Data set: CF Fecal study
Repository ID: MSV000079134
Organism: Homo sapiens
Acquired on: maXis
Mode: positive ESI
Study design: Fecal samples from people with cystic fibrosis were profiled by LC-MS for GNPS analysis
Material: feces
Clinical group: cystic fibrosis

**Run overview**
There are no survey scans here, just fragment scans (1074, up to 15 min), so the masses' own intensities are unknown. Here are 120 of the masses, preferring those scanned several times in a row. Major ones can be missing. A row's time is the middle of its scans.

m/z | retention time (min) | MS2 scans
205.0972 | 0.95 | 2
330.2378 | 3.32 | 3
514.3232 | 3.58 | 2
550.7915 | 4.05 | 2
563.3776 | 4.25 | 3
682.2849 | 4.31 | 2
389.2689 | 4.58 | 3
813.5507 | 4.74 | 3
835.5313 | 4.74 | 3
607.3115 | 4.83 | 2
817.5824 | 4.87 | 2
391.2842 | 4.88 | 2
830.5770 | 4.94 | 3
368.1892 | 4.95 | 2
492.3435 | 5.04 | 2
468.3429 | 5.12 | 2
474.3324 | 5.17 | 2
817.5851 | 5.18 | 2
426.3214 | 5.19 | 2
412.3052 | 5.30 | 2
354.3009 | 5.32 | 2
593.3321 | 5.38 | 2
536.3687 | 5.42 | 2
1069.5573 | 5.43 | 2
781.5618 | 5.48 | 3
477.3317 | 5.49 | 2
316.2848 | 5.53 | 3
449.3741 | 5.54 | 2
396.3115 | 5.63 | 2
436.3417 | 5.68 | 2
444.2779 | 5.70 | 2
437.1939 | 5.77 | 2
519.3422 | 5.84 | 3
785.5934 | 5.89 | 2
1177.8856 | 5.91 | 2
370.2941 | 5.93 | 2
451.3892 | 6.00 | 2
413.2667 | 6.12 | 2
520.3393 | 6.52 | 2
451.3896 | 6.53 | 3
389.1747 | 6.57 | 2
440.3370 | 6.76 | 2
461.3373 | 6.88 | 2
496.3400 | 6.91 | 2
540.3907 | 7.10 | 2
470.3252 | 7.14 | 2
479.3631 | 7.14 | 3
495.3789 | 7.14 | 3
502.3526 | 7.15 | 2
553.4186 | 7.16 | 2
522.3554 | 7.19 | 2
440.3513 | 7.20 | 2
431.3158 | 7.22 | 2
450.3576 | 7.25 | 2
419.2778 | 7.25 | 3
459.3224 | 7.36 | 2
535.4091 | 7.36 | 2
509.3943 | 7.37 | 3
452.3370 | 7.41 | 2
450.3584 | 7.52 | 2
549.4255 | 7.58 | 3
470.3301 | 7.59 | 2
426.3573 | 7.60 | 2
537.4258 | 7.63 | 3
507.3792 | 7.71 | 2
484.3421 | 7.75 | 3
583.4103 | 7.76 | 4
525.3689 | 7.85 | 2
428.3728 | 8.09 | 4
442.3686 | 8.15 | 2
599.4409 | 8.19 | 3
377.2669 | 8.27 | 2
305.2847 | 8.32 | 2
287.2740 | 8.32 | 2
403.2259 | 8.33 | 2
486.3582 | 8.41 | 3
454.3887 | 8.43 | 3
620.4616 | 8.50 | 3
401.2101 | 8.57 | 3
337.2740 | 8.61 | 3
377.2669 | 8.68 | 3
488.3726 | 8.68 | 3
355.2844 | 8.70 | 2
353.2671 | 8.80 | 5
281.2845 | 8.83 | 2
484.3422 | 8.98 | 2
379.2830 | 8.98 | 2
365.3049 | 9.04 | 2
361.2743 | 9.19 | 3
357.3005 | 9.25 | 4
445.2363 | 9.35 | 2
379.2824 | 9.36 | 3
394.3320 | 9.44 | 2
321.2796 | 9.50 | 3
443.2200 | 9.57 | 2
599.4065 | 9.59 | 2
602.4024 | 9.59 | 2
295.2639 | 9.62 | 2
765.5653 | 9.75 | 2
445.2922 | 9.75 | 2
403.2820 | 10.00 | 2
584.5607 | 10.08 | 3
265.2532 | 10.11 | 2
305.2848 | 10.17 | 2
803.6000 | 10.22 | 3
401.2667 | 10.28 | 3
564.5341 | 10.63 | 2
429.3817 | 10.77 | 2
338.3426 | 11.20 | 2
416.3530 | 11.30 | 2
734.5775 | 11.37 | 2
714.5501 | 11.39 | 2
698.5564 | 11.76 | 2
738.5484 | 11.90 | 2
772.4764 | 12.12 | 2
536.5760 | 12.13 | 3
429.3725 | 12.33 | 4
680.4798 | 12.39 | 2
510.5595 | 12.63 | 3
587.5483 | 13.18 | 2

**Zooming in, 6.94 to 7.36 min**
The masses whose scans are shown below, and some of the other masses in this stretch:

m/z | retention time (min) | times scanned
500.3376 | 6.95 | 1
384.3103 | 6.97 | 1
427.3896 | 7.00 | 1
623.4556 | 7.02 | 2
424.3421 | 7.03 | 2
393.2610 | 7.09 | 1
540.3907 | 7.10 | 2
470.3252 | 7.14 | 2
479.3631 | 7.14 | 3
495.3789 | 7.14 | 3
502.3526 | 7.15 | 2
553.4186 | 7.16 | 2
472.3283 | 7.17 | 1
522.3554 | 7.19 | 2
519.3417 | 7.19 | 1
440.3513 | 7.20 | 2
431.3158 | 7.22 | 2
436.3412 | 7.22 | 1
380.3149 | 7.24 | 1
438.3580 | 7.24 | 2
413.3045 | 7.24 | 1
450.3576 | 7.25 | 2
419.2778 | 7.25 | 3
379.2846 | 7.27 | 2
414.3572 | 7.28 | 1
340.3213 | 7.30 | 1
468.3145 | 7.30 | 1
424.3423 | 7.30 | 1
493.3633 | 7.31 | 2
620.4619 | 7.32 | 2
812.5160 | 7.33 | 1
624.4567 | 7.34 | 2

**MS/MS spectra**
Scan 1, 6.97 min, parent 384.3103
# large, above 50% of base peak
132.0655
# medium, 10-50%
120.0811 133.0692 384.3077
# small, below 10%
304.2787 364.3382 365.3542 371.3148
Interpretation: Ion formula probably C22H42NO4+. Class: Carboxylic acids and derivatives.
Annotated peaks: 384.3077: C22H42NO4+ precursor | 132.0655: C5H10NO3+ | 120.0811: C8H10N+

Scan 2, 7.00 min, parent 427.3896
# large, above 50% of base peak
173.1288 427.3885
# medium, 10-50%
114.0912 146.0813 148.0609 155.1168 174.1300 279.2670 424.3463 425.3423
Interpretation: Ion formula probably C25H51N2O3+.
Annotated peaks: 427.3885: C25H51N2O3+ precursor | 279.2670: C19H35O+ | 173.1288: C8H17N2O2+ | 146.0813: C6H12NO3+ | 114.0912: C6H12NO+

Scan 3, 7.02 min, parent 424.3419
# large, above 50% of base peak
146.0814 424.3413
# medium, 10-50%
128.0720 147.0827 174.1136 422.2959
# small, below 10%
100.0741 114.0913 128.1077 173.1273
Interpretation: Ion formula probably C25H46NO4+. This scan alone may not settle the call.
Annotated peaks: 424.3413: C25H46NO4+ precursor | 146.0814: C6H12NO3+ | 128.1077: C7H14NO+ | 114.0913: C6H12NO+

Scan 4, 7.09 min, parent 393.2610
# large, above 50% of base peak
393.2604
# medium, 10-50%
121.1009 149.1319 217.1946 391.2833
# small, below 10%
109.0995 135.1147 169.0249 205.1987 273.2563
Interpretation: Ion formula probably C21H38NaO5+. This scan alone may not settle the call.
Annotated peaks: 393.2604: C21H38NaO5+ precursor | 217.1946: C16H25+ | 149.1319: C11H17+ | 121.1009: C9H13+

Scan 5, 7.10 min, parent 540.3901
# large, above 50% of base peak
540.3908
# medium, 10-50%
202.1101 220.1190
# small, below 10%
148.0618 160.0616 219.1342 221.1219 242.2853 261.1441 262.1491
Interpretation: Low-mass fragments fit 160.0616 C7H6N5+, 148.0618 C6H6N5+.

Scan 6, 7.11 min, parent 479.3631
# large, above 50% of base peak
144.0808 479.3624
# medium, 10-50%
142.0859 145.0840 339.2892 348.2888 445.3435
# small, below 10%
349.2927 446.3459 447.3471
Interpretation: Low-mass fragments fit 144.0808 C10H10N+.

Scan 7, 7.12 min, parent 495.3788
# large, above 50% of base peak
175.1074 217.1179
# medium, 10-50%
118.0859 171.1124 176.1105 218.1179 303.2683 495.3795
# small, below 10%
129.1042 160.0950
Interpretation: Ion formula probably C28H51N2O5+.
Annotated peaks: 495.3795: C28H51N2O5+ precursor | 303.2683: C21H35O+ | 218.1179: C13H16NO2+ | 217.1179: C9H17N2O4+ | 175.1074: C7H15N2O3+ | 171.1124: C8H15N2O2+ | 118.0859: C5H12NO2+

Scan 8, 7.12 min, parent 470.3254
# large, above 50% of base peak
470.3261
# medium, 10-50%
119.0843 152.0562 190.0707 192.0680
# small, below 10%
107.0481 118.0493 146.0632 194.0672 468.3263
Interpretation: Ion formula probably C29H44NO4+. This scan alone may not settle the call.

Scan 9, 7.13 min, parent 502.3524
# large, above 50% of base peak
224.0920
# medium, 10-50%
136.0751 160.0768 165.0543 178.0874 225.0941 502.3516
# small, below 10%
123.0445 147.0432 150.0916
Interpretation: Low-mass fragments fit 150.0916 C9H12NO+, 123.0445 C7H7O2+.

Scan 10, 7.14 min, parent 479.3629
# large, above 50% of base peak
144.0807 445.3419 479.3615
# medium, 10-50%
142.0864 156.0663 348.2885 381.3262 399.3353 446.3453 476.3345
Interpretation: Low-mass fragments fit 144.0807 C10H10N+, 142.0864 C7H12NO2+.

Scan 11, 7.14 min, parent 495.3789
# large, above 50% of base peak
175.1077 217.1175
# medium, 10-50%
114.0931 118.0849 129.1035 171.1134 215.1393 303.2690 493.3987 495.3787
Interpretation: Ion formula probably C28H51N2O5+.
Annotated peaks: 495.3787: C28H51N2O5+ precursor | 303.2690: C21H35O+ | 217.1175: C9H17N2O4+ | 215.1393: C10H19N2O3+ | 175.1077: C7H15N2O3+ | 171.1134: C8H15N2O2+

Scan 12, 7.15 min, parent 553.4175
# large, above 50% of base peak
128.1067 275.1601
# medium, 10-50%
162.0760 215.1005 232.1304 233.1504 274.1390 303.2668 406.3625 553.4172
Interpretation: Unassigned.

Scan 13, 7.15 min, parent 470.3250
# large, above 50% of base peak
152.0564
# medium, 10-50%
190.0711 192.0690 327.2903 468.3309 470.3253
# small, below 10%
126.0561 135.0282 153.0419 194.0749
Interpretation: Ion formula probably C29H44NO4+. This scan alone may not settle the call. Some main peaks are unassigned, so the spectrum may be mixed.

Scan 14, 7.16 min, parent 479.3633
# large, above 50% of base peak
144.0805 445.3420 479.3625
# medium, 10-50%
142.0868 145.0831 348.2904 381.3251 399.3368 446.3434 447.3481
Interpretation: Low-mass fragments fit 144.0805 C10H10N+, 142.0868 C7H12NO2+.

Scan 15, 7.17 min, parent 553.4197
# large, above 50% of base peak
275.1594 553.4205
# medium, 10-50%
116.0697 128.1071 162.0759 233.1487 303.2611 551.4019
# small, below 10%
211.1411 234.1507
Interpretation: Low-mass fragments fit 128.1071 C7H14NO+, 116.0697 C5H10NO2+.

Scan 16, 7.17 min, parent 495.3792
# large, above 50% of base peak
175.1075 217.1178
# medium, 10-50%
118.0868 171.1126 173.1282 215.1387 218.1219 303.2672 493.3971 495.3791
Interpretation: Ion formula probably C28H51N2O5+.
Annotated peaks: 495.3791: C28H51N2O5+ precursor | 303.2672: C21H35O+ | 217.1178: C9H17N2O4+ | 215.1387: C10H19N2O3+ | 175.1075: C7H15N2O3+ | 173.1282: C8H17N2O2+ | 171.1126: C8H15N2O2+ | 118.0868: C5H12NO2+

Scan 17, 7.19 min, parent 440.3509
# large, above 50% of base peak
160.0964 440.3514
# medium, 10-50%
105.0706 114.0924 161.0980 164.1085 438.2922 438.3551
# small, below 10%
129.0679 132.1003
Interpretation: Low-mass fragments fit 105.0706 C8H9+.

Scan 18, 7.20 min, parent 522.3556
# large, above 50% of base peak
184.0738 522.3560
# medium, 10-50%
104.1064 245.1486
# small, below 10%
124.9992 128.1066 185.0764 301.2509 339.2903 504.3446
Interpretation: lysophosphatidylcholine; LPC 18:1; C26H52NO7P; [M+H]+.
Annotated peaks: 504.3446: C26H51NO6P+ | 184.0738: C5H15NO4P+ | 128.1066: C7H14NO+ | 124.9992: C2H6O4P+ | 104.1064: C5H14NO+

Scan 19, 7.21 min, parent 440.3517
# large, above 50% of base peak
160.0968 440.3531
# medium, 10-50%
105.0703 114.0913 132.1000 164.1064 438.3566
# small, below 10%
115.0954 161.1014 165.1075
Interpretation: Low-mass fragments fit 160.0968 C7H14NO3+, 114.0913 C6H12NO+, 105.0703 C8H9+.

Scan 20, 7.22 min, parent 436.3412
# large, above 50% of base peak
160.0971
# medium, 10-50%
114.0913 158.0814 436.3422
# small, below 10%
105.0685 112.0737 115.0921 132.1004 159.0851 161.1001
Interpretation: Ion formula probably C24H47NNaO4+. This ion alone may not settle the call.
Annotated peaks: 436.3422: C24H47NNaO4+ precursor | 160.0971: C7H14NO3+ | 158.0814: C7H12NO3+ | 114.0913: C6H12NO+

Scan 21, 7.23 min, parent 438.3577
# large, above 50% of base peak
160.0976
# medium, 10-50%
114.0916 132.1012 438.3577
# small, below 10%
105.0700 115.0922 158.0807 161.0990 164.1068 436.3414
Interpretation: Ion C26H48NO4+, likely [M+H]+ of C26H47NO4; structure open. Class: Carboxylic acids and derivatives.
Annotated peaks: 438.3577: C26H48NO4+ precursor | 164.1068: C10H14NO+ | 160.0976: C7H14NO3+ | 158.0807: C7H12NO3+ | 132.1012: C6H14NO2+ | 114.0916: C6H12NO+ | 105.0700: C8H9+

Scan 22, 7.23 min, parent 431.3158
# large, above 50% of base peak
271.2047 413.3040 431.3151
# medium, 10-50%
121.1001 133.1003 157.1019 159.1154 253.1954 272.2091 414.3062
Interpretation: Ion formula probably C27H43O4+. This ion alone may not settle the call.
Annotated peaks: 431.3151: C27H43O4+ precursor | 413.3040: C27H41O3+ | 271.2047: C19H27O+ | 253.1954: C19H25+ | 157.1019: C12H13+ | 133.1003: C10H13+ | 121.1001: C9H13+

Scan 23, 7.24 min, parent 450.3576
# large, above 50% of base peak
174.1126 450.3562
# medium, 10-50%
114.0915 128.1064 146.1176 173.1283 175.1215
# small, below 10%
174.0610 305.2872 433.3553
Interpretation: Ion formula probably C27H48NO4+.
Annotated peaks: 450.3562: C27H48NO4+ precursor | 174.1126: C8H16NO3+ | 146.1176: C7H16NO2+ | 128.1064: C7H14NO+ | 114.0915: C6H12NO+

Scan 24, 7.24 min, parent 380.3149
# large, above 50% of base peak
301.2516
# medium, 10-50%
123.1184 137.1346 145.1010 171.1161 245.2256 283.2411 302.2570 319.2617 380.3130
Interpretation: Ion formula probably C23H42NO3+.
Annotated peaks: 380.3130: C23H42NO3+ precursor | 319.2617: C21H35O2+ | 301.2516: C21H33O+ | 283.2411: C21H31+ | 245.2256: C18H29+ | 171.1161: C13H15+ | 145.1010: C11H13+

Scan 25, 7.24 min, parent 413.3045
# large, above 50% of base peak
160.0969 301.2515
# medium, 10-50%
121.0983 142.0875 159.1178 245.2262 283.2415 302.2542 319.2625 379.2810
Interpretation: Ion C27H41O3+, likely [M+H]+ of C27H40O3; structure open.

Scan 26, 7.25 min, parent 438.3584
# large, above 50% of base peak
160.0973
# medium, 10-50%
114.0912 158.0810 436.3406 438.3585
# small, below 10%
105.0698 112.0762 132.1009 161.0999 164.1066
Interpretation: Ion C26H48NO4+, likely [M+H]+ of C26H47NO4; structure open. Class: Carboxylic acids and derivatives.
Annotated peaks: 438.3585: C26H48NO4+ precursor | 164.1066: C10H14NO+ | 160.0973: C7H14NO3+ | 158.0810: C7H12NO3+ | 132.1009: C6H14NO2+ | 114.0912: C6H12NO+ | 105.0698: C8H9+

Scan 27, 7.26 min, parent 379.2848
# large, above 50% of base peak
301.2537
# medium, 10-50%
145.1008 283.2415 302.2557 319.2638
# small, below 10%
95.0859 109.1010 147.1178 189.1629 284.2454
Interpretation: Ion formula C23H39O4+; adduct and structure open.
Annotated peaks: 319.2638: C21H35O2+ | 301.2537: C21H33O+ | 283.2415: C21H31+ | 189.1629: C14H21+ | 145.1008: C11H13+ | 109.1010: C8H13+ | 95.0859: C7H11+

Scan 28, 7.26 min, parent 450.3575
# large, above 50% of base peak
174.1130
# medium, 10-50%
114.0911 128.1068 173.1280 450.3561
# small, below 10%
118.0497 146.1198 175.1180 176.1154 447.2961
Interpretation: Ion formula probably C27H48NO4+.
Annotated peaks: 450.3561: C27H48NO4+ precursor | 174.1130: C8H16NO3+ | 128.1068: C7H14NO+ | 118.0497: C4H8NO3+ | 114.0911: C6H12NO+

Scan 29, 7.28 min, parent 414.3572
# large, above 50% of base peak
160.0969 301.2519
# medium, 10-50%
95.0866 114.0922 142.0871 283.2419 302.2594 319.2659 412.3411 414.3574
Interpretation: Ion formula probably C24H48NO4+.
Annotated peaks: 414.3574: C24H48NO4+ precursor | 302.2594: C21H34O+• | 301.2519: C21H33O+ | 283.2419: C21H31+ | 160.0969: C7H14NO3+ | 142.0871: C7H12NO2+ | 114.0922: C6H12NO+

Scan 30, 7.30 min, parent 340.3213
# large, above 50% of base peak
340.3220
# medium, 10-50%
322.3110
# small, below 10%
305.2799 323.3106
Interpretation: Ion formula probably C21H42NO2+. This ion alone may not settle the call.
Annotated peaks: 340.3220: C21H42NO2+ precursor | 322.3110: C21H40NO+

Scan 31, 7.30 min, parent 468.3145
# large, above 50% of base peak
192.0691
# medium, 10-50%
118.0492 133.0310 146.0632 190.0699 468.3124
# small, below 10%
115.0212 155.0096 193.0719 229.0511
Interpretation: Tentative formulas, best first: C26H46NO4S+ 0.63. If right, neutral C26H45NO4S, [M+H]+. If C26H46NO4S+: fragments: 192.0691 C7H14NO3S+, 146.0632 C6H12NOS+, 133.0310 C5H9O2S+, 118.0492 C4H8NO3+, 115.0212 C5H7OS+.

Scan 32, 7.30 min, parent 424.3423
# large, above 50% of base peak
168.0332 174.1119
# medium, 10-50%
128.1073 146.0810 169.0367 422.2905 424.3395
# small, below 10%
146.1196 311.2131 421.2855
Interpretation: Ion formula probably C25H46NO4+. This scan alone may not settle the call.

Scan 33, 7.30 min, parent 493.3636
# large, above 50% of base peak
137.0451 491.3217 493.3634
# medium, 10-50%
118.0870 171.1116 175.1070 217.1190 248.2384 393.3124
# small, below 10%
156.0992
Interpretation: Low-mass fragments fit 118.0870 C5H12NO2+.

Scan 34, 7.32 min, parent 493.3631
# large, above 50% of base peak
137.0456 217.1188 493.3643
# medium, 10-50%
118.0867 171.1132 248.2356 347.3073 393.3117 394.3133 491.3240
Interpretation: Low-mass fragments fit 118.0867 C5H12NO2+.

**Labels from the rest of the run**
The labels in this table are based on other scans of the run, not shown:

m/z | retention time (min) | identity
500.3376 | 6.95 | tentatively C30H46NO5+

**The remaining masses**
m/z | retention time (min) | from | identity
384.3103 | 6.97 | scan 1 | tentatively C22H42NO4+
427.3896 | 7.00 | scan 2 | tentatively C25H51N2O3+
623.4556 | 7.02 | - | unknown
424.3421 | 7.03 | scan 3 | tentatively C25H46NO4+
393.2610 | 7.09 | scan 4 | tentatively C21H38NaO5+
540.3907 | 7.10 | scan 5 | unknown
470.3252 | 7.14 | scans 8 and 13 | tentatively C29H44NO4+
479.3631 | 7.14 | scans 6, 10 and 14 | unknown
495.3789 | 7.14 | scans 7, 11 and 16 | tentatively C28H51N2O5+
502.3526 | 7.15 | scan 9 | unknown
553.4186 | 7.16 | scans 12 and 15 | unknown
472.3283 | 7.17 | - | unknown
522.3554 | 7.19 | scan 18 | LPC 18:1, C26H52NO7P [M+H]+
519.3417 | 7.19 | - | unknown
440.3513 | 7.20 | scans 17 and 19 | unknown
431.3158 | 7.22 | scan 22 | tentatively C27H43O4+
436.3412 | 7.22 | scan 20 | tentatively C24H47NNaO4+
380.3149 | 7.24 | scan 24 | tentatively C23H42NO3+
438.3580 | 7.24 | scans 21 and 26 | probably C26H47NO4 [M+H]+
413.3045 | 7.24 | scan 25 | probably C27H40O3 [M+H]+
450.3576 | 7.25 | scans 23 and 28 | tentatively C27H48NO4+
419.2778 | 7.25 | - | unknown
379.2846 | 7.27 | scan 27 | C23H39O4+
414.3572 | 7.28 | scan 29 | tentatively C24H48NO4+
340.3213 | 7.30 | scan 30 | tentatively C21H42NO2+
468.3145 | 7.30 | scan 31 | unknown
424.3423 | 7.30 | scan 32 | tentatively C25H46NO4+
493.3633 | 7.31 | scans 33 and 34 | unknown
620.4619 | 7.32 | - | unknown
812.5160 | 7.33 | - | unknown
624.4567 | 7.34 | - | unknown